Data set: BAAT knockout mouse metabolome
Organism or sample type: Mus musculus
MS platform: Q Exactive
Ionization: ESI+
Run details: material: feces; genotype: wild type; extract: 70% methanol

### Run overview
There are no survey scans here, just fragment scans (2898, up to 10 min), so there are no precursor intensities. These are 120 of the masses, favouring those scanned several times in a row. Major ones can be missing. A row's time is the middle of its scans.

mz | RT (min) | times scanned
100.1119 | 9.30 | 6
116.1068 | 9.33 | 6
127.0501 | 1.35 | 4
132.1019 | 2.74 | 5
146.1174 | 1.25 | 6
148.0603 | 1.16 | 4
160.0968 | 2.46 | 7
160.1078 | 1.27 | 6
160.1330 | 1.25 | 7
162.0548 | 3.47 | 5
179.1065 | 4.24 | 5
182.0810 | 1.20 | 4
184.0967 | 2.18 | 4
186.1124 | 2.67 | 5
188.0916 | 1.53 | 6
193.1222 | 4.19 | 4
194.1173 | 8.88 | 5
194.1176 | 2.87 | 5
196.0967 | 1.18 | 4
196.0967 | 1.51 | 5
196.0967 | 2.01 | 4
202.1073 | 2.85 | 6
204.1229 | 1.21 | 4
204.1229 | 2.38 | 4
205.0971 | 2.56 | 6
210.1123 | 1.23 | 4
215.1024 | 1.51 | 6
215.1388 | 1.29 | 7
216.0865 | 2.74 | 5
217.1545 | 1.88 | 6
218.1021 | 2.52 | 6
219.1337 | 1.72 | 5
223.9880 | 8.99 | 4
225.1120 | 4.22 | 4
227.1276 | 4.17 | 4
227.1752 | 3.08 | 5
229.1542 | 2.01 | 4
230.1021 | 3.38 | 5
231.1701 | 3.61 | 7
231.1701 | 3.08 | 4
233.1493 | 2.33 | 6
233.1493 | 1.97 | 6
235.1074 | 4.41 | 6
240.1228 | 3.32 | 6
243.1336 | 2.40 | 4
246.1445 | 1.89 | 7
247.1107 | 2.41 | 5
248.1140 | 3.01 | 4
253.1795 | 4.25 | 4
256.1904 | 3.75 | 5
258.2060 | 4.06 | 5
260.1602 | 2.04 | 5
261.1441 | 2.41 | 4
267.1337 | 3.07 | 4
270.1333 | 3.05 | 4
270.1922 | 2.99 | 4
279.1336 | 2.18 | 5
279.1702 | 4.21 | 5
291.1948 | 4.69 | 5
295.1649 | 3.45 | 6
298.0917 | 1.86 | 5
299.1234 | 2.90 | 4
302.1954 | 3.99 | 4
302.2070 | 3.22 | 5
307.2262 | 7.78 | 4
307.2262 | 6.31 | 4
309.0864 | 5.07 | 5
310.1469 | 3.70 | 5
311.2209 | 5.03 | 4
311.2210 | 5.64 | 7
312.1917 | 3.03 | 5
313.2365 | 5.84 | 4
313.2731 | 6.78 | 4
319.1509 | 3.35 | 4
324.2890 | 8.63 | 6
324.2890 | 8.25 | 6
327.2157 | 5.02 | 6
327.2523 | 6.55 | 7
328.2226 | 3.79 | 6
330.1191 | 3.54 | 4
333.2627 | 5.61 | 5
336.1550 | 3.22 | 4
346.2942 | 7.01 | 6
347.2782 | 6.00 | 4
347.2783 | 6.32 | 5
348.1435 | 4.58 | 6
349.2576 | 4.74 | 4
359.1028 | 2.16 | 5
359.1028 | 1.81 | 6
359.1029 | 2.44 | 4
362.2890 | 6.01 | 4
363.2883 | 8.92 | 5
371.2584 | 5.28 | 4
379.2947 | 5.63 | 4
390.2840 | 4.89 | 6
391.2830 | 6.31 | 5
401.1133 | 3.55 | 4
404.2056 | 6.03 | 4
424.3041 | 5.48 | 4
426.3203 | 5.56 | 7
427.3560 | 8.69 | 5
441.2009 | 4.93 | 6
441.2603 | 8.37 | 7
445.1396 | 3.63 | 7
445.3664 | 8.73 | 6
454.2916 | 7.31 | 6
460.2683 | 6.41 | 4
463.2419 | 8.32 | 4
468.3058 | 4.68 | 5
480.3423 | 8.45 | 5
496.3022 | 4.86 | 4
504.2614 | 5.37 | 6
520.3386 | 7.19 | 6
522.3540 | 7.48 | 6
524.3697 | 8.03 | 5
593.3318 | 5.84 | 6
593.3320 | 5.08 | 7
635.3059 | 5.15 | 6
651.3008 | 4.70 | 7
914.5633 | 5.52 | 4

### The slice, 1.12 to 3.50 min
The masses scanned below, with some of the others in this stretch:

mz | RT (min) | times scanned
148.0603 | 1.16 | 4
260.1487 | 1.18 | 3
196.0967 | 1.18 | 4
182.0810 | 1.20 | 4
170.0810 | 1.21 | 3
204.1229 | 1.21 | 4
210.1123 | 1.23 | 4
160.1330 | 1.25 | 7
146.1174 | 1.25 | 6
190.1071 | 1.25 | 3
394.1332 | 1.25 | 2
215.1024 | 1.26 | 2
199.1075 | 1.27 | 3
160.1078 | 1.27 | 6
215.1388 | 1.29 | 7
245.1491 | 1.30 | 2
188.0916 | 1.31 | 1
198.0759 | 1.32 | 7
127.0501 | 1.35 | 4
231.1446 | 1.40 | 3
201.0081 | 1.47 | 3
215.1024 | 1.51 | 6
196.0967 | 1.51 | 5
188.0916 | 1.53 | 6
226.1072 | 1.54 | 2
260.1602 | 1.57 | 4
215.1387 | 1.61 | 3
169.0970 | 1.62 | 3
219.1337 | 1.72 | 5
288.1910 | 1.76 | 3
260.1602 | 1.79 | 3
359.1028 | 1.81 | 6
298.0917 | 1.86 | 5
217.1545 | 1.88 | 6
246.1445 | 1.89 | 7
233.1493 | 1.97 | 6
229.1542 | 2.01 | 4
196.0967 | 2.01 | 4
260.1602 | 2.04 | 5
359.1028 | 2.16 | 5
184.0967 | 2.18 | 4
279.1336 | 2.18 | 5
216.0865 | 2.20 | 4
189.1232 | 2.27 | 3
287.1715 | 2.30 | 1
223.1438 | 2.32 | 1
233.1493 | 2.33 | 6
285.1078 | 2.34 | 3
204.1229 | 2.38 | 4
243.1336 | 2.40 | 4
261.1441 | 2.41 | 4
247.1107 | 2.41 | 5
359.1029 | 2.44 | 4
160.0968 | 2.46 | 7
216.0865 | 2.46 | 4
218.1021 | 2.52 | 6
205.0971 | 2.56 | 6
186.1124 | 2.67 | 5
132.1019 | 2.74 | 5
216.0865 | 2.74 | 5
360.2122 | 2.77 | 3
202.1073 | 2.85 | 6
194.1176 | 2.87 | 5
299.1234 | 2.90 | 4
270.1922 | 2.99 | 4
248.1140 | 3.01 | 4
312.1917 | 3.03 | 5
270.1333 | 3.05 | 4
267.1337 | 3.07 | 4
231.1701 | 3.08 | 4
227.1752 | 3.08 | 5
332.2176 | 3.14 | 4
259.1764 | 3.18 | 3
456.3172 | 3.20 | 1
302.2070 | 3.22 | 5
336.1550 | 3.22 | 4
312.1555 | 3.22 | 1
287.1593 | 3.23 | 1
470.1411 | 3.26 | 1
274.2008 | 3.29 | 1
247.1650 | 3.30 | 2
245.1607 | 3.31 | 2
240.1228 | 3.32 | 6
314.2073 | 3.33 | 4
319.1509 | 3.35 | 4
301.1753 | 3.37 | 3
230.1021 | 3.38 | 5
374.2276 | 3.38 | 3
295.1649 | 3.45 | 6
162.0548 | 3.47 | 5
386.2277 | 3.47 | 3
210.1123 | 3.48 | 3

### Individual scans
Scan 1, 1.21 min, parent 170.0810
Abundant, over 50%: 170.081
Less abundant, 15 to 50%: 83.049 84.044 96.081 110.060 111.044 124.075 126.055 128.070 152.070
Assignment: Ion formula C8H12NO3+; adduct and structure open. May be an in-source fragment. Estimated probability 1.00.
Peak assignments: m/z 170.081 precursor | m/z 152.070 C8H10NO2+ (loss of H2O) | m/z 128.070 C6H10NO2+ (loss of C2H2O) | m/z 126.055 C6H8NO2+ (loss of C2H4O) | m/z 124.075 C7H10NO+ (loss of CH2O2) | m/z 111.044 C6H7O2+ (loss of C2H5NO) | m/z 110.060 C6H8NO+ (loss of C2H4O2) | m/z 96.081 C6H10N+ (loss of C2H2O3) | m/z 84.044 C4H6NO+ (loss of C4H6O2) | m/z 83.049 C5H7O+ (loss of C3H5NO2)

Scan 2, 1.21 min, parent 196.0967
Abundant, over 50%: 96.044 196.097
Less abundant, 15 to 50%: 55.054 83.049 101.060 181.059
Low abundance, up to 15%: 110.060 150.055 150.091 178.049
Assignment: Ion formula C10H14NO3+; adduct and structure open. Estimated probability 0.97.
Peak assignments: m/z 196.097 precursor | m/z 150.091 C9H12NO+ (loss of CH2O2) | m/z 150.055 C8H8NO2+ (loss of C2H6O) | m/z 110.060 C6H8NO+ (loss of C4H6O2) | m/z 101.060 C5H9O2+ (loss of C5H5NO) | m/z 96.044 C5H6NO+ (loss of C5H8O2) | m/z 83.049 C5H7O+ (loss of C5H7NO2) | m/z 55.054 C4H7+ (loss of C6H7NO3)

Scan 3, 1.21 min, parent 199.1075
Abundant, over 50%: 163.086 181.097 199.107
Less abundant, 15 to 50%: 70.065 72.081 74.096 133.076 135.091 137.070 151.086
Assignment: Likely formula C9H14N2O3 ([M+H]+, ion C9H15N2O3+). Estimated probability 0.88.
Chance of each structure for C9H14N2O3 [M+H]+: 2-Methyl-3-(2',3',4'-trihydroxybutyl)pyrazine, Cc1nccnc1CC(O)C(O)CO (0.19) | OCCc1cnc(CCO)c(CO)n1 (in silico) (0.04) | 4-(6-methylpyrazin-2-yl)butane-1,2,3-triol, Cc1cncc(CC(O)C(O)CO)n1 (0.03) | other (0.74)
Peak assignments: m/z 199.107 precursor | m/z 181.097 C9H13N2O2+ (loss of H2O) | m/z 163.086 C9H11N2O+ (loss of 2 H2O) | m/z 151.086 C8H11N2O+ (loss of CH4O2) | m/z 137.070 C7H9N2O+ (loss of C2H6O2) | m/z 135.091 C8H11N2+ (loss of CH2O2 + H2O) | m/z 133.076 C8H9N2+ | m/z 74.096 C4H12N+ (loss of C5H3NO3) | m/z 72.081 C4H10N+ (loss of C5H5NO3) | m/z 70.065 C4H8N+ (loss of C5H7NO3)

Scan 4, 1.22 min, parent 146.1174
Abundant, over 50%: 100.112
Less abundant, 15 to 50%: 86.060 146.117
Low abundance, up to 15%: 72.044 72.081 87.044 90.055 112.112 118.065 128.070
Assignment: Ion formula C7H16NO2+; adduct and structure open. Estimated probability 1.00.
Peak assignments: m/z 146.117 precursor | m/z 100.112 C6H14N+ (loss of CH2O2) | m/z 90.055 C3H8NO2+ (loss of C4H8) | m/z 86.060 C4H8NO+ (loss of C3H8O) | m/z 72.081 C4H10N+ (loss of C3H6O2)

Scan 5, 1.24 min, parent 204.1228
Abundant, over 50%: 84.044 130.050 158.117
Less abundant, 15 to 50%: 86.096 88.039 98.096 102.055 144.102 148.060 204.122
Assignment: Ion formula C9H18NO4+; adduct and structure open. Estimated probability 1.00.
Peak assignments: m/z 204.122 precursor | m/z 158.117 C8H16NO2+ (loss of CH2O2) | m/z 148.060 C5H10NO4+ (loss of C4H8) | m/z 144.102 C7H14NO2+ (loss of C2H4O2) | m/z 130.050 C5H8NO3+ (loss of C4H10O) | m/z 102.055 C4H8NO2+ (loss of C5H10O2) | m/z 98.096 C6H12N+ (loss of C3H6O4) | m/z 88.039 C3H6NO2+ (loss of C6H12O2) | m/z 86.096 C5H12N+ (loss of C4H6O4) | m/z 84.044 C4H6NO+ (loss of C5H12O3)

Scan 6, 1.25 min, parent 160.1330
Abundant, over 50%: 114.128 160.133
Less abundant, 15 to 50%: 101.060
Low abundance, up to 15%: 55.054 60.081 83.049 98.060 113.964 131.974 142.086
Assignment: Ion formula C8H18NO2+; adduct and structure open. Estimated probability 1.00.
Peak assignments: m/z 160.133 precursor | m/z 114.128 C7H16N+ (loss of CH2O2) | m/z 101.060 C5H9O2+ (loss of C3H9N) | m/z 98.060 C5H8NO+ | m/z 83.049 C5H7O+ | m/z 60.081 C3H10N+ (loss of C5H8O2) | m/z 55.054 C4H7+ (loss of C4H11NO2)

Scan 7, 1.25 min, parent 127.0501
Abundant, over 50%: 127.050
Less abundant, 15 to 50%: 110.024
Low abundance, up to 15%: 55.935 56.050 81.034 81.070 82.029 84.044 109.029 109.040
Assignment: [M+H]+ of C5H6N2O2. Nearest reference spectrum Thymine, Cc1cnc(O)nc1O; the fit is partial, so an isomer is as likely.
Peak assignments: m/z 127.050 precursor | m/z 110.024 C5H4NO2+ (loss of NH3) | m/z 109.040 C5H5N2O+ (loss of H2O) | m/z 84.044 C4H6NO+ (loss of HNCO) | m/z 82.029 C4H4NO+ (loss of CH3NO) | m/z 56.050 C3H6N+ (loss of C2HNO2)

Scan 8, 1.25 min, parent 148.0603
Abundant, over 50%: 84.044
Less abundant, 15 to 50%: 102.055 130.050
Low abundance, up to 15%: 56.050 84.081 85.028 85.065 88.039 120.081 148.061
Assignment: Putatively glutamic acid (C5H9NO4, [M+H]+): NC(CCC(=O)O)C(=O)O.
Peak assignments: m/z 148.061 precursor | m/z 130.050 C5H8NO3+ (loss of H2O) | m/z 102.055 C4H8NO2+ (loss of CH2O2) | m/z 85.028 C4H5O2+ (loss of CH5NO2) | m/z 84.044 C4H6NO+ (loss of CH2O2 + H2O) | m/z 56.050 C3H6N+ (loss of C2H4O4)

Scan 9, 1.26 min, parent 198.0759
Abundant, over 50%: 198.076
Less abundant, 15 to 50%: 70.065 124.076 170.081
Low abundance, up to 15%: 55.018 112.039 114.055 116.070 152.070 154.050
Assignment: Ion formula C9H12NO4+; adduct and structure open. Estimated probability 1.00. Likely class: Carboxylic acids and derivatives.
Peak assignments: m/z 198.076 precursor | m/z 170.081 C8H12NO3+ (loss of CO) | m/z 154.050 C7H8NO3+ (loss of C2H4O) | m/z 152.070 C8H10NO2+ (loss of CH2O2) | m/z 124.076 C7H10NO+ (loss of C2H2O3) | m/z 116.070 C5H10NO2+ (loss of C4H2O2) | m/z 114.055 C5H8NO2+ (loss of C4H4O2) | m/z 112.039 C5H6NO2+ (loss of C4H6O2) | m/z 70.065 C4H8N+ (loss of C5H4O4) | m/z 55.018 C3H3O+ (loss of C6H9NO3)

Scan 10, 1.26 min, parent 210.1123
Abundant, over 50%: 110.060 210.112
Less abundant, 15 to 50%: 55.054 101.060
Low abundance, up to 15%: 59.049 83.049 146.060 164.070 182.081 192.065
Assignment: Ion formula C11H16NO3+; adduct and structure open. Estimated probability 0.99.
Chance of each structure for C11H15NO3 [M+H]+: 5-(4-methyl-2-oxo-1-pyridinyl)pentanoic acid, Cc1ccn(CCCCC(=O)O)c(=O)c1 (0.06) | 5-(3-methyl-2-oxo-1-pyridinyl)pentanoic acid, Cc1cccn(CCCCC(=O)O)c1=O (0.04) | other (0.90)
Peak assignments: m/z 210.112 precursor | m/z 182.081 C9H12NO3+ (loss of C2H4) | m/z 164.070 C9H10NO2+ (loss of C2H6O) | m/z 146.060 C9H8NO+ | m/z 110.060 C6H8NO+ (loss of C5H8O2) | m/z 101.060 C5H9O2+ (loss of C6H7NO) | m/z 83.049 C5H7O+ (loss of C6H9NO2) | m/z 59.049 C3H7O+ (loss of C8H9NO2) | m/z 55.054 C4H7+ (loss of C7H9NO3)

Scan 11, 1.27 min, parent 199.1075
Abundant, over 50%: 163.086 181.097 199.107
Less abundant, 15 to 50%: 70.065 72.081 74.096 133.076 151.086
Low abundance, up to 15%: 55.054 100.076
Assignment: Likely formula C9H14N2O3 ([M+H]+, ion C9H15N2O3+). Estimated probability 0.89.
Chance of each structure for C9H14N2O3 [M+H]+: 2-Methyl-3-(2',3',4'-trihydroxybutyl)pyrazine, Cc1nccnc1CC(O)C(O)CO (0.19) | OCCc1cnc(CCO)c(CO)n1 (in silico) (0.04) | 4-(6-methylpyrazin-2-yl)butane-1,2,3-triol, Cc1cncc(CC(O)C(O)CO)n1 (0.03) | other (0.74)
Peak assignments: m/z 199.107 precursor | m/z 181.097 C9H13N2O2+ (loss of H2O) | m/z 163.086 C9H11N2O+ (loss of 2 H2O) | m/z 151.086 C8H11N2O+ (loss of CH4O2) | m/z 133.076 C8H9N2+ | m/z 100.076 C5H10NO+ (loss of C4H5NO2) | m/z 74.096 C4H12N+ (loss of C5H3NO3) | m/z 72.081 C4H10N+ (loss of C5H5NO3) | m/z 70.065 C4H8N+ (loss of C5H7NO3) | m/z 55.054 C4H7+ (loss of C5H8N2O3)

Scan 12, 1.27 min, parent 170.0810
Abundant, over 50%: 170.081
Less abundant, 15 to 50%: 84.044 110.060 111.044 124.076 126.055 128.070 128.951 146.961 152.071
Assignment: Ion formula C8H12NO3+; adduct and structure open. May be an in-source fragment. Estimated probability 0.99.
Peak assignments: m/z 170.081 precursor | m/z 152.071 C8H10NO2+ (loss of H2O) | m/z 128.070 C6H10NO2+ (loss of C2H2O) | m/z 126.055 C6H8NO2+ (loss of C2H4O) | m/z 124.076 C7H10NO+ (loss of CH2O2) | m/z 111.044 C6H7O2+ (loss of C2H5NO) | m/z 110.060 C6H8NO+ (loss of C2H4O2) | m/z 84.044 C4H6NO+ (loss of C4H6O2)

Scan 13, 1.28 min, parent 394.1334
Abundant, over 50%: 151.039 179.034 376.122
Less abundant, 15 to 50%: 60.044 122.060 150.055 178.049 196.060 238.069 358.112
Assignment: Ion formula C15H24NO11+; adduct and structure open. Estimated probability 1.00.
Peak assignments: m/z 376.122 C15H22NO10+ (loss of H2O) | m/z 358.112 C15H20NO9+ (loss of 2 H2O) | m/z 196.060 C9H10NO4+ (loss of C6H14O7) | m/z 179.034 C9H7O4+ | m/z 178.049 C9H8NO3+ | m/z 151.039 C8H7O3+ | m/z 150.055 C8H8NO2+ | m/z 122.060 C7H8NO+ | m/z 60.044 C2H6NO+

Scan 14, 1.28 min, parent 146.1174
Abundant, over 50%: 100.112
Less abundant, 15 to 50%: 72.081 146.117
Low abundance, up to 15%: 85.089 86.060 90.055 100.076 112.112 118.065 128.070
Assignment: Ion formula C7H16NO2+; adduct and structure open. Estimated probability 1.00.
Peak assignments: m/z 146.117 precursor | m/z 100.112 C6H14N+ (loss of CH2O2) | m/z 86.060 C4H8NO+ (loss of C3H8O) | m/z 72.081 C4H10N+ (loss of C3H6O2)

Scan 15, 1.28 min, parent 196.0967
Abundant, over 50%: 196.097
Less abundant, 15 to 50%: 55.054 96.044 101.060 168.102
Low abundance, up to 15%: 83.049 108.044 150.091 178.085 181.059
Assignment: Likely formula C10H13NO3 ([M+H]+, ion C10H14NO3+). Estimated probability 0.70.
Chance of each structure for C10H13NO3 [M+H]+: 5-(2-formylpyrrol-1-yl)pentanoic acid, O=Cc1cccn1CCCCC(=O)O (in silico) (0.14) | 4-(2-formylpyrrol-1-yl)-2-methylbutanoic acid, CC(CCn1cccc1C=O)C(=O)O (in silico) (0.03) | other (0.83)
Peak assignments: m/z 196.097 precursor | m/z 178.085 C10H12NO2+ (loss of H2O) | m/z 168.102 C9H14NO2+ (loss of CO) | m/z 150.091 C9H12NO+ (loss of CH2O2) | m/z 108.044 C6H6NO+ (loss of C4H8O2) | m/z 101.060 C5H9O2+ (loss of C5H5NO) | m/z 96.044 C5H6NO+ (loss of C5H8O2) | m/z 83.049 C5H7O+ (loss of C5H7NO2) | m/z 55.054 C4H7+ (loss of C6H7NO3)

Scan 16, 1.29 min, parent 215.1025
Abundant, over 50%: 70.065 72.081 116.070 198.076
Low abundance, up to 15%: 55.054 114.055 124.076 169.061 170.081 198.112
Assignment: Likely formula C9H14N2O4 ([M+H]+, ion C9H15N2O4+). Estimated probability 1.00. Likely class: Carboxylic acids and derivatives.
Chance of each structure for C9H14N2O4 [M+H]+: NC(=O)CCC(=O)N1CCCC1C(=O)O (in silico) (0.18) | other (0.82)
Peak assignments: m/z 198.076 C9H12NO4+ (loss of NH3) | m/z 170.081 C8H12NO3+ (loss of CH3NO) | m/z 169.061 C7H9N2O3+ (loss of C2H6O) | m/z 124.076 C7H10NO+ (loss of C2H5NO3) | m/z 116.070 C5H10NO2+ (loss of C4H5NO2) | m/z 114.055 C5H8NO2+ (loss of C4H7NO2) | m/z 72.081 C4H10N+ (loss of C5H5NO4) | m/z 70.065 C4H8N+ (loss of C5H7NO4) | m/z 55.054 C4H7+ (loss of C5H8N2O4)

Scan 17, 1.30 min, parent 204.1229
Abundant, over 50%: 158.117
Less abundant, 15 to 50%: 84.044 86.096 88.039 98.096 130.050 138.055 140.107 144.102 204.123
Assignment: Ion formula C9H18NO4+; adduct and structure open. Estimated probability 1.00.
Peak assignments: m/z 204.123 precursor | m/z 158.117 C8H16NO2+ (loss of CH2O2) | m/z 144.102 C7H14NO2+ (loss of C2H4O2) | m/z 140.107 C8H14NO+ (loss of CH2O2 + H2O) | m/z 138.055 C7H8NO2+ | m/z 130.050 C5H8NO3+ (loss of C4H10O) | m/z 98.096 C6H12N+ (loss of C3H6O4) | m/z 88.039 C3H6NO2+ (loss of C6H12O2) | m/z 86.096 C5H12N+ (loss of C4H6O4) | m/z 84.044 C4H6NO+ (loss of C5H12O3)

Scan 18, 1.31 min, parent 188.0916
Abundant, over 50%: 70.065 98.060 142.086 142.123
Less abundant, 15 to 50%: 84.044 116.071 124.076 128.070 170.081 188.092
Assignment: Ion formula C8H14NO4+; adduct and structure open. Estimated probability 1.00.
Peak assignments: m/z 188.092 precursor | m/z 170.081 C8H12NO3+ (loss of H2O) | m/z 142.086 C7H12NO2+ (loss of CH2O2) | m/z 128.070 C6H10NO2+ (loss of C2H4O2) | m/z 124.076 C7H10NO+ (loss of CH2O2 + H2O) | m/z 116.071 C5H10NO2+ (loss of C3H4O2) | m/z 98.060 C5H8NO+ (loss of C3H6O3) | m/z 84.044 C4H6NO+ (loss of C4H8O3) | m/z 70.065 C4H8N+ (loss of C4H6O4)

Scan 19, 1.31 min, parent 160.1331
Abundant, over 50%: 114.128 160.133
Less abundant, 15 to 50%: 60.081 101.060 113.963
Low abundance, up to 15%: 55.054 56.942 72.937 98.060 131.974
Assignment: Ion formula C8H18NO2+; adduct and structure open. Estimated probability 1.00.
Peak assignments: m/z 160.133 precursor | m/z 114.128 C7H16N+ (loss of CH2O2) | m/z 101.060 C5H9O2+ (loss of C3H9N) | m/z 98.060 C5H8NO+ | m/z 60.081 C3H10N+ (loss of C5H8O2) | m/z 55.054 C4H7+ (loss of C4H11NO2)

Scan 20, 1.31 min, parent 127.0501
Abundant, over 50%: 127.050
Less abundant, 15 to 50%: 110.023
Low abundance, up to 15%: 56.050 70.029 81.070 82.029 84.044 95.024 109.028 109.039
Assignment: Ion formula C5H7N2O2+; adduct and structure open. Estimated probability 1.00.
Peak assignments: m/z 127.050 precursor | m/z 110.023 C5H4NO2+ (loss of NH3) | m/z 109.039 C5H5N2O+ (loss of H2O) | m/z 95.024 C4H3N2O+ (loss of CH4O) | m/z 84.044 C4H6NO+ (loss of HNCO) | m/z 82.029 C4H4NO+ (loss of CH3NO) | m/z 70.029 C3H4NO+ (loss of C2H3NO) | m/z 56.050 C3H6N+ (loss of C2HNO2)

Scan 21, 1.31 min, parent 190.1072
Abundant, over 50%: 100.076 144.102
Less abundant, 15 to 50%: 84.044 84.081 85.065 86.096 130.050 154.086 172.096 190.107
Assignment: Ion formula C8H16NO4+; adduct and structure open. Estimated probability 1.00.
Peak assignments: m/z 190.107 precursor | m/z 172.096 C8H14NO3+ (loss of H2O) | m/z 154.086 C8H12NO2+ (loss of 2 H2O) | m/z 144.102 C7H14NO2+ (loss of CH2O2) | m/z 130.050 C5H8NO3+ (loss of C3H8O) | m/z 100.076 C5H10NO+ (loss of C3H6O3) | m/z 86.096 C5H12N+ (loss of C3H4O4) | m/z 85.065 C5H9O+ (loss of C3H7NO3) | m/z 84.081 C5H10N+ (loss of C3H6O4) | m/z 84.044 C4H6NO+ (loss of C4H10O3)

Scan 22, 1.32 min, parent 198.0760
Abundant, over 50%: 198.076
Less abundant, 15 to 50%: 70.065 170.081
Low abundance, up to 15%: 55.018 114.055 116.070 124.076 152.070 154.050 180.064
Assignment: Ion formula C9H12NO4+; adduct and structure open. Estimated probability 1.00. Likely class: Carboxylic acids and derivatives.
Peak assignments: m/z 198.076 precursor | m/z 180.064 C9H10NO3+ (loss of H2O) | m/z 170.081 C8H12NO3+ (loss of CO) | m/z 154.050 C7H8NO3+ (loss of C2H4O) | m/z 152.070 C8H10NO2+ (loss of CH2O2) | m/z 124.076 C7H10NO+ (loss of C2H2O3) | m/z 116.070 C5H10NO2+ (loss of C4H2O2) | m/z 114.055 C5H8NO2+ (loss of C4H4O2) | m/z 70.065 C4H8N+ (loss of C5H4O4) | m/z 55.018 C3H3O+ (loss of C6H9NO3)

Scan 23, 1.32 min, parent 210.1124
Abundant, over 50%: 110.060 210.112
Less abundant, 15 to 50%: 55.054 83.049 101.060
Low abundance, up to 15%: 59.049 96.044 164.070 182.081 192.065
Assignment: Ion formula C11H16NO3+; adduct and structure open. Estimated probability 0.99.
Chance of each structure for C11H15NO3 [M+H]+: 5-(4-methyl-2-oxo-1-pyridinyl)pentanoic acid, Cc1ccn(CCCCC(=O)O)c(=O)c1 (0.06) | 5-(3-methyl-2-oxo-1-pyridinyl)pentanoic acid, Cc1cccn(CCCCC(=O)O)c1=O (0.04) | other (0.90)
Peak assignments: m/z 210.112 precursor | m/z 182.081 C9H12NO3+ (loss of C2H4) | m/z 164.070 C9H10NO2+ (loss of C2H6O) | m/z 110.060 C6H8NO+ (loss of C5H8O2) | m/z 101.060 C5H9O2+ (loss of C6H7NO) | m/z 96.044 C5H6NO+ (loss of C6H10O2) | m/z 83.049 C5H7O+ (loss of C6H9NO2) | m/z 59.049 C3H7O+ (loss of C8H9NO2) | m/z 55.054 C4H7+ (loss of C7H9NO3)

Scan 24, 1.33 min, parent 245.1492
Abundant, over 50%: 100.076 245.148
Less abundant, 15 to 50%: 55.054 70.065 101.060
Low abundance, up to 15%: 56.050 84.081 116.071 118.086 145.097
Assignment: Ion formula C11H21N2O4+; adduct and structure open. Estimated probability 0.97.
Peak assignments: m/z 245.148 precursor | m/z 145.097 C6H13N2O2+ (loss of C5H8O2) | m/z 118.086 C5H12NO2+ (loss of C6H9NO2) | m/z 116.071 C5H10NO2+ (loss of C6H11NO2) | m/z 101.060 C5H9O2+ (loss of C6H12N2O2) | m/z 100.076 C5H10NO+ (loss of C6H11NO3) | m/z 84.081 C5H10N+ (loss of C6H11NO4) | m/z 70.065 C4H8N+ (loss of C7H13NO4) | m/z 56.050 C3H6N+ (loss of C8H15NO4) | m/z 55.054 C4H7+ (loss of C7H14N2O4)

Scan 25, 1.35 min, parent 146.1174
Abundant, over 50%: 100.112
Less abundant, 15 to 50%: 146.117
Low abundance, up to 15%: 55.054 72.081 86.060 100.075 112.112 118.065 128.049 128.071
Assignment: Ion formula C7H16NO2+; adduct and structure open. Estimated probability 1.00.
Peak assignments: m/z 146.117 precursor | m/z 100.112 C6H14N+ (loss of CH2O2) | m/z 86.060 C4H8NO+ (loss of C3H8O) | m/z 72.081 C4H10N+ (loss of C3H6O2)

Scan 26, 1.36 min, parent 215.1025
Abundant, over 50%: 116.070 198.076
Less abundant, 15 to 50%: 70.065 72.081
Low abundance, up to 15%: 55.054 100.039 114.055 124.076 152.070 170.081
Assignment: Likely formula C9H14N2O4 ([M+H]+, ion C9H15N2O4+). Estimated probability 1.00.
Chance of each structure for C9H14N2O4 [M+H]+: NC(=O)CCC(=O)N1CCCC1C(=O)O (in silico) (0.18) | other (0.82)
Peak assignments: m/z 198.076 C9H12NO4+ (loss of NH3) | m/z 170.081 C8H12NO3+ (loss of CH3NO) | m/z 124.076 C7H10NO+ (loss of C2H5NO3) | m/z 116.070 C5H10NO2+ (loss of C4H5NO2) | m/z 114.055 C5H8NO2+ (loss of C4H7NO2) | m/z 100.039 C4H6NO2+ (loss of C5H9NO2) | m/z 72.081 C4H10N+ (loss of C5H5NO4) | m/z 70.065 C4H8N+ (loss of C5H7NO4) | m/z 55.054 C4H7+ (loss of C5H8N2O4)

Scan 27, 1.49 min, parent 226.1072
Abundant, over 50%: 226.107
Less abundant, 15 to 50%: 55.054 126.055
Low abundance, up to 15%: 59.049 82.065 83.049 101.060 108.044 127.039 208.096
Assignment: Ion formula C11H16NO4+; adduct and structure open. Estimated probability 0.99.
Peak assignments: m/z 226.107 precursor | m/z 208.096 C11H14NO3+ (loss of H2O) | m/z 127.039 C6H7O3+ (loss of C5H9NO) | m/z 126.055 C6H8NO2+ (loss of C5H8O2) | m/z 108.044 C6H6NO+ (loss of C5H10O3) | m/z 101.060 C5H9O2+ (loss of C6H7NO2) | m/z 83.049 C5H7O+ (loss of C6H9NO3) | m/z 82.065 C5H8N+ (loss of C6H8O4) | m/z 59.049 C3H7O+ (loss of C8H9NO3) | m/z 55.054 C4H7+ (loss of C7H9NO4)

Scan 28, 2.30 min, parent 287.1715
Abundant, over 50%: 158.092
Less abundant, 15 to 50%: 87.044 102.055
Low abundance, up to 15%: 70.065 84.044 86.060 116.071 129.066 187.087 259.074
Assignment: Fragments with one fitting formula: 158.092 C6H12N3O2+, 129.066 C5H9N2O2+, 102.055 C4H8NO2+, 87.044 C4H7O2+, 84.044 C4H6NO+, 70.065 C4H8N+.

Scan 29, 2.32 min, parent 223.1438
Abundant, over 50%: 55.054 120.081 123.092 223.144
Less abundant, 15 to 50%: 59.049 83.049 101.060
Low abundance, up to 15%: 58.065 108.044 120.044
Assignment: Tentative composition C12H19N2O2+. Estimated probability 0.84.
Peak assignments: m/z 223.144 precursor | m/z 123.092 C7H11N2+ (loss of C5H8O2) | m/z 120.081 C8H10N+ (loss of C4H9NO2) | m/z 120.044 C7H6NO+ (loss of C5H13NO) | m/z 108.044 C6H6NO+ (loss of C6H13NO) | m/z 101.060 C5H9O2+ (loss of C7H10N2) | m/z 83.049 C5H7O+ (loss of C7H12N2O) | m/z 59.049 C3H7O+ (loss of C9H12N2O) | m/z 58.065 C3H8N+ (loss of C9H11NO2) | m/z 55.054 C4H7+ (loss of C8H12N2O2)

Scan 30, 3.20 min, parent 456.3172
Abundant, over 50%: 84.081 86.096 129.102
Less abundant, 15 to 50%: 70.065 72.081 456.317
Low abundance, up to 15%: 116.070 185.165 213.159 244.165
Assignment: Likely formula C22H41N5O5 ([M+H]+, ion C22H42N5O5+). Estimated probability 1.00.
Chance of each structure for C22H41N5O5 [M+H]+: CCC(C)C(N)C(=O)NC(C(=O)NC(CCCCN)C(=O)N1CCCC1C(=O)O)C(C)C (in silico) (0.18) | other (0.82)
Peak assignments: m/z 456.317 precursor | m/z 244.165 C11H22N3O3+ | m/z 213.159 C11H21N2O2+ | m/z 185.165 C10H21N2O+ | m/z 129.102 C6H13N2O+ | m/z 116.070 C5H10NO2+ | m/z 86.096 C5H12N+ | m/z 84.081 C5H10N+ | m/z 72.081 C4H10N+ | m/z 70.065 C4H8N+

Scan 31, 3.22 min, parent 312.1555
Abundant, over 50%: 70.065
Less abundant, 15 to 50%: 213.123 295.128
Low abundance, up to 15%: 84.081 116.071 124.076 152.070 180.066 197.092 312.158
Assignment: Likely formula C14H21N3O5 ([M+H]+, ion C14H22N3O5+). Estimated probability 0.95.
Chance of each structure for C14H21N3O5 [M+H]+: NC(=O)CCC(=O)N1CCCC1C(=O)N1CCCC1C(=O)O (in silico) (0.21) | other (0.79)
Peak assignments: m/z 312.158 precursor | m/z 295.128 C14H19N2O5+ (loss of NH3) | m/z 213.123 C10H17N2O3+ (loss of C4H5NO2) | m/z 197.092 C9H13N2O3+ (loss of C5H9NO2) | m/z 152.070 C8H10NO2+ (loss of C6H12N2O3) | m/z 124.076 C7H10NO+ (loss of C7H12N2O4) | m/z 116.071 C5H10NO2+ (loss of C9H12N2O3) | m/z 84.081 C5H10N+ | m/z 70.065 C4H8N+

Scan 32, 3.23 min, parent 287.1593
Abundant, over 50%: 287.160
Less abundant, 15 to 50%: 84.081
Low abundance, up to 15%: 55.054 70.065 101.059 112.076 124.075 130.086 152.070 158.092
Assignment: Ion formula C13H23N2O5+; adduct and structure open. Estimated probability 0.96. Likely class: Carboxylic acids and derivatives.
Peak assignments: m/z 287.160 precursor | m/z 152.070 C8H10NO2+ (loss of C5H13NO3) | m/z 130.086 C6H12NO2+ (loss of C7H11NO3) | m/z 124.075 C7H10NO+ (loss of C6H13NO4) | m/z 112.076 C6H10NO+ (loss of C7H13NO4) | m/z 101.059 C5H9O2+ (loss of C8H14N2O3) | m/z 84.081 C5H10N+ | m/z 70.065 C4H8N+ | m/z 55.054 C4H7+

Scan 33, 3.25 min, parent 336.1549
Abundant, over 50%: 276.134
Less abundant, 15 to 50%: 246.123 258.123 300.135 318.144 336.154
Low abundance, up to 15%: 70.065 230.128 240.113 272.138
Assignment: Tentative composition C16H22N3O5+. Estimated probability 0.69.
Peak assignments: m/z 336.154 precursor | m/z 318.144 C16H20N3O4+ (loss of H2O) | m/z 300.135 C16H18N3O3+ (loss of 2 H2O) | m/z 276.134 C14H18N3O3+ (loss of C2H4O2) | m/z 272.138 C15H18N3O2+ (loss of CH2O2 + H2O) | m/z 258.123 C14H16N3O2+ (loss of C2H6O3) | m/z 246.123 C13H16N3O2+ (loss of C3H6O3) | m/z 240.113 C14H14N3O+ | m/z 230.128 C13H16N3O+ (loss of C3H6O4) | m/z 70.065 C4H8N+

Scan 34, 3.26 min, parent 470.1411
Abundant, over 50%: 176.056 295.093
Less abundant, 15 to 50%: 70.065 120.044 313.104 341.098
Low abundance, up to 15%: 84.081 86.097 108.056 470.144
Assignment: Likely formula C20H19N7O7 ([M+H]+, ion C20H20N7O7+). Estimated probability 0.96.
Chance of each structure for C20H19N7O7 [M+H]+: N=c1nc(O)c2nc(CN(C=O)c3ccc(C(=O)NC(CCC(=O)O)C(=O)O)cc3)cnc2[nH]1 (0.45) | other (0.55)
Peak assignments: m/z 470.144 precursor | m/z 341.098 C15H13N6O4+ (loss of C5H7NO3) | m/z 176.056 C7H6N5O+ | m/z 120.044 C7H6NO+ | m/z 108.056 C5H6N3+ | m/z 86.097 C5H12N+ | m/z 84.081 C5H10N+ | m/z 70.065 C4H8N+

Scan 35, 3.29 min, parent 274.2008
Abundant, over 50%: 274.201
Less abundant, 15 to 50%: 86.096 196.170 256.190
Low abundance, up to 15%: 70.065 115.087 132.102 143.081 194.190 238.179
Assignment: Likely formula C14H27NO4 ([M+H]+, ion C14H28NO4+). Estimated probability 0.85.
Peak assignments: m/z 274.201 precursor | m/z 256.190 C14H26NO3+ (loss of H2O) | m/z 196.170 C12H22NO+ (loss of C2H6O3) | m/z 194.190 C13H24N+ (loss of CH4O4) | m/z 132.102 C6H14NO2+ (loss of C8H14O2) | m/z 86.096 C5H12N+ (loss of C9H16O4) | m/z 70.065 C4H8N+

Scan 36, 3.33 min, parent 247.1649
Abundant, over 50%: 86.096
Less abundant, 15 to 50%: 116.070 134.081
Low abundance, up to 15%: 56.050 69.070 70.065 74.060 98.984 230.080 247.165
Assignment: Ion formula C11H23N2O4+; adduct and structure open. Estimated probability 1.00.
Peak assignments: m/z 247.165 precursor | m/z 134.081 C5H12NO3+ (loss of C6H11NO) | m/z 116.070 C5H10NO2+ (loss of C6H13NO2) | m/z 86.096 C5H12N+ (loss of C6H11NO4) | m/z 74.060 C3H8NO+ (loss of C8H15NO3) | m/z 70.065 C4H8N+ (loss of C7H15NO4) | m/z 69.070 C5H9+ (loss of C6H14N2O4) | m/z 56.050 C3H6N+ (loss of C8H17NO4)

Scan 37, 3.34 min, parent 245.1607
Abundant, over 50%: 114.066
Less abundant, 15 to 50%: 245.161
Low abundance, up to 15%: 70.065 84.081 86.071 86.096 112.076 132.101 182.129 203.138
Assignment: Likely formula C10H20N4O3 ([M+H]+, ion C10H21N4O3+). Estimated probability 0.98. Likely class: Carboxylic acids and derivatives.
Chance of each structure for C10H20N4O3 [M+H]+: CCC(C)C(NC(=O)CN(C)C(=N)N)C(=O)O (0.11) | CC(C)CC(NC(=O)CN(C)C(=N)N)C(=O)O (0.10) | other (0.79)
Peak assignments: m/z 245.161 precursor | m/z 132.101 C6H14NO2+ (loss of C4H7N3O) | m/z 114.066 C4H8N3O+ (loss of C6H13NO2) | m/z 86.096 C5H12N+ (loss of C5H9N3O3) | m/z 70.065 C4H8N+ (loss of C6H13N3O3)

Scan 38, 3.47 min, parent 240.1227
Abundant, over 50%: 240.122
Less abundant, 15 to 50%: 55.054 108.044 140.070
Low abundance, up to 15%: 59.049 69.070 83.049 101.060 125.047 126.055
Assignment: Ion formula C12H18NO4+; adduct and structure open. Estimated probability 0.99.
Chance of each structure for C12H17NO4 [M+H]+: CCc1c(O)c(=O)ccn1CCCCC(=O)O (in silico) (0.17) | other (0.83)
Peak assignments: m/z 240.122 precursor | m/z 140.070 C7H10NO2+ (loss of C5H8O2) | m/z 126.055 C6H8NO2+ (loss of C6H10O2) | m/z 125.047 C6H7NO2+• | m/z 108.044 C6H6NO+ (loss of C6H12O3) | m/z 101.060 C5H9O2+ (loss of C7H9NO2) | m/z 83.049 C5H7O+ (loss of C7H11NO3) | m/z 69.070 C5H9+ (loss of C7H9NO4) | m/z 59.049 C3H7O+ (loss of C9H11NO3) | m/z 55.054 C4H7+ (loss of C8H11NO4)

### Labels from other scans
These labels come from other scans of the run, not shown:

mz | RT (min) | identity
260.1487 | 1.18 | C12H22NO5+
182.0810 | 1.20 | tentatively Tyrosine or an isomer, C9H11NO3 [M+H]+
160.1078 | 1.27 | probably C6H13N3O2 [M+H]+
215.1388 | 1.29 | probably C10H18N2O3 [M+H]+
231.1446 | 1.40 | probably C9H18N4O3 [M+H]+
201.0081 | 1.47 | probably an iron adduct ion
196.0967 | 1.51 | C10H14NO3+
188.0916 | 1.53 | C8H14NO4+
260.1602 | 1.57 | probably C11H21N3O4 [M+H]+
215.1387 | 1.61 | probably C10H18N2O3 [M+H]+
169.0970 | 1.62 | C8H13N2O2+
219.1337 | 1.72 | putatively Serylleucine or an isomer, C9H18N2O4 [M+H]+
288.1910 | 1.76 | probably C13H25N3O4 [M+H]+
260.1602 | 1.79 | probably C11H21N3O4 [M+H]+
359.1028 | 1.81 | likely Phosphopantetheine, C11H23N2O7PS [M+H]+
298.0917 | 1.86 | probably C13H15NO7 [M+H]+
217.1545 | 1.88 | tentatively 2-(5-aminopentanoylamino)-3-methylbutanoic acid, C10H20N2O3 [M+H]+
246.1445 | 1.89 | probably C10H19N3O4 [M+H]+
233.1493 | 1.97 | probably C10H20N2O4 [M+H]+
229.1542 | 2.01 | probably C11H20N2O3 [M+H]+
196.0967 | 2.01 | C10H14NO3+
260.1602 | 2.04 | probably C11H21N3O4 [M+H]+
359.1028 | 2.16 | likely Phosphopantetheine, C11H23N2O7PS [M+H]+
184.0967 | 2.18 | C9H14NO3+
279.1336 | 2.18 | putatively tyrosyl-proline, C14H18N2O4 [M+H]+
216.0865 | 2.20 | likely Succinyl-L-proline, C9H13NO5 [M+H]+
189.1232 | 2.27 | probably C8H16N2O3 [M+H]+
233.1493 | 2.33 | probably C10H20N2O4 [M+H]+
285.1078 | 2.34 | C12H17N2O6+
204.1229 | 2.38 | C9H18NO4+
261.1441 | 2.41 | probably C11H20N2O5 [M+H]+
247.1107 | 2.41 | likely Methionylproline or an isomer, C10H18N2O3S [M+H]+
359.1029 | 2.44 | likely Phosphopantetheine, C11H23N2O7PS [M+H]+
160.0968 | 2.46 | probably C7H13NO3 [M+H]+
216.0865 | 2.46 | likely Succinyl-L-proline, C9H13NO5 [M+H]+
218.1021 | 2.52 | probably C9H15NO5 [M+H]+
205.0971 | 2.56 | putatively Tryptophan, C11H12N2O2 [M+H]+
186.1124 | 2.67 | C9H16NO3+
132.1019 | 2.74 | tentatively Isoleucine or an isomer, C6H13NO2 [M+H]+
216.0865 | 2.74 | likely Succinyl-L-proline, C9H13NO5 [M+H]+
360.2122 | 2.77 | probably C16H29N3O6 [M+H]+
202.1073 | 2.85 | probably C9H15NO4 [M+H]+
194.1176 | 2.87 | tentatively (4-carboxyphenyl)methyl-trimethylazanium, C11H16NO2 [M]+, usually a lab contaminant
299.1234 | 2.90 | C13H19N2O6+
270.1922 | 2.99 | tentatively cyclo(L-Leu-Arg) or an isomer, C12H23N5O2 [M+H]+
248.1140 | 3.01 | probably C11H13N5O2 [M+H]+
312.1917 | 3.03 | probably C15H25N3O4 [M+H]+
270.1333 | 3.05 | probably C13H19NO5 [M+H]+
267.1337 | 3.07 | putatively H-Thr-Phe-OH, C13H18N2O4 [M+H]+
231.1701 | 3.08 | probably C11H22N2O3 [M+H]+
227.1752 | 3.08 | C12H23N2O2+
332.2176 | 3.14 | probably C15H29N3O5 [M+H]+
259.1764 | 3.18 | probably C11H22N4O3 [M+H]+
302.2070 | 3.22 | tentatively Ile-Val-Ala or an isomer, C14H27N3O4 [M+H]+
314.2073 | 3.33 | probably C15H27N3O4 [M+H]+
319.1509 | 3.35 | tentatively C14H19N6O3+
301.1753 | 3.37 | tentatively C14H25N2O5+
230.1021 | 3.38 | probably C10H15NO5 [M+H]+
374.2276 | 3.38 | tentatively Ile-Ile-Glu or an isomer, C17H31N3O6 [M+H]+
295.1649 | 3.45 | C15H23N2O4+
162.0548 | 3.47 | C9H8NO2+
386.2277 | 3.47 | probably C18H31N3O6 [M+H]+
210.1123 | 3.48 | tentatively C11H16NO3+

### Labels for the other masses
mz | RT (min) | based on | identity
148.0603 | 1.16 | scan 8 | putatively glutamic acid, C5H9NO4 [M+H]+
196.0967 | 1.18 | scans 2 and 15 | probably C10H13NO3 [M+H]+
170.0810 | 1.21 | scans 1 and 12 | C8H12NO3+
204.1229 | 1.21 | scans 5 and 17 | C9H18NO4+
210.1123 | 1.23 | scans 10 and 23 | C11H16NO3+
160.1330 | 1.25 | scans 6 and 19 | C8H18NO2+
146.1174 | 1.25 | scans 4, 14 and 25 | C7H16NO2+
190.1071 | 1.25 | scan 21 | C8H16NO4+
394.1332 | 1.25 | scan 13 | C15H24NO11+
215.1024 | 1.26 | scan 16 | probably C9H14N2O4 [M+H]+
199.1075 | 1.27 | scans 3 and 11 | probably C9H14N2O3 [M+H]+
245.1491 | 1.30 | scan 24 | C11H21N2O4+
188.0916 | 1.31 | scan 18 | C8H14NO4+
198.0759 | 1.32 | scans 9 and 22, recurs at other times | C9H12NO4+ (perhaps background, or a peak's tail)
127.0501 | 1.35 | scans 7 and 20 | tentatively Thymine or an isomer, C5H6N2O2 [M+H]+
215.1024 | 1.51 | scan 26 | probably C9H14N2O4 [M+H]+
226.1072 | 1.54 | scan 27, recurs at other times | C11H16NO4+ (perhaps background, or a peak's tail)
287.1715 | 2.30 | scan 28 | unknown
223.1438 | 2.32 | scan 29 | tentatively C12H19N2O2+
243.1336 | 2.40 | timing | probably [M+H-H2O]+ of the molecule that gives 261.1441 (C11H20N2O5)
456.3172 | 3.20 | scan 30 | probably C22H41N5O5 [M+H]+
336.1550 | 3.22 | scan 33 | tentatively C16H22N3O5+
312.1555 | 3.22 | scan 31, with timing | probably C14H21N3O5 [M+H]+, though it may just be [M+K]+ of the molecule that gives 274.2008 (C14H27NO4)
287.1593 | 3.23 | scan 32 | C13H23N2O5+
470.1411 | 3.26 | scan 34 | probably C20H19N7O7 [M+H]+
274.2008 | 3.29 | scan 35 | probably C14H27NO4 [M+H]+
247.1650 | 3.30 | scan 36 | C11H23N2O4+
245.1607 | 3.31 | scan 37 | probably C10H20N4O3 [M+H]+
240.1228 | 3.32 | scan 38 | C12H18NO4+

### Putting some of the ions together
- At 2.41 min, 2 masses probably come from one molecule, C11H20N2O5: 261.1441 [M+H]+ and 243.1336 [M+H-H2O]+.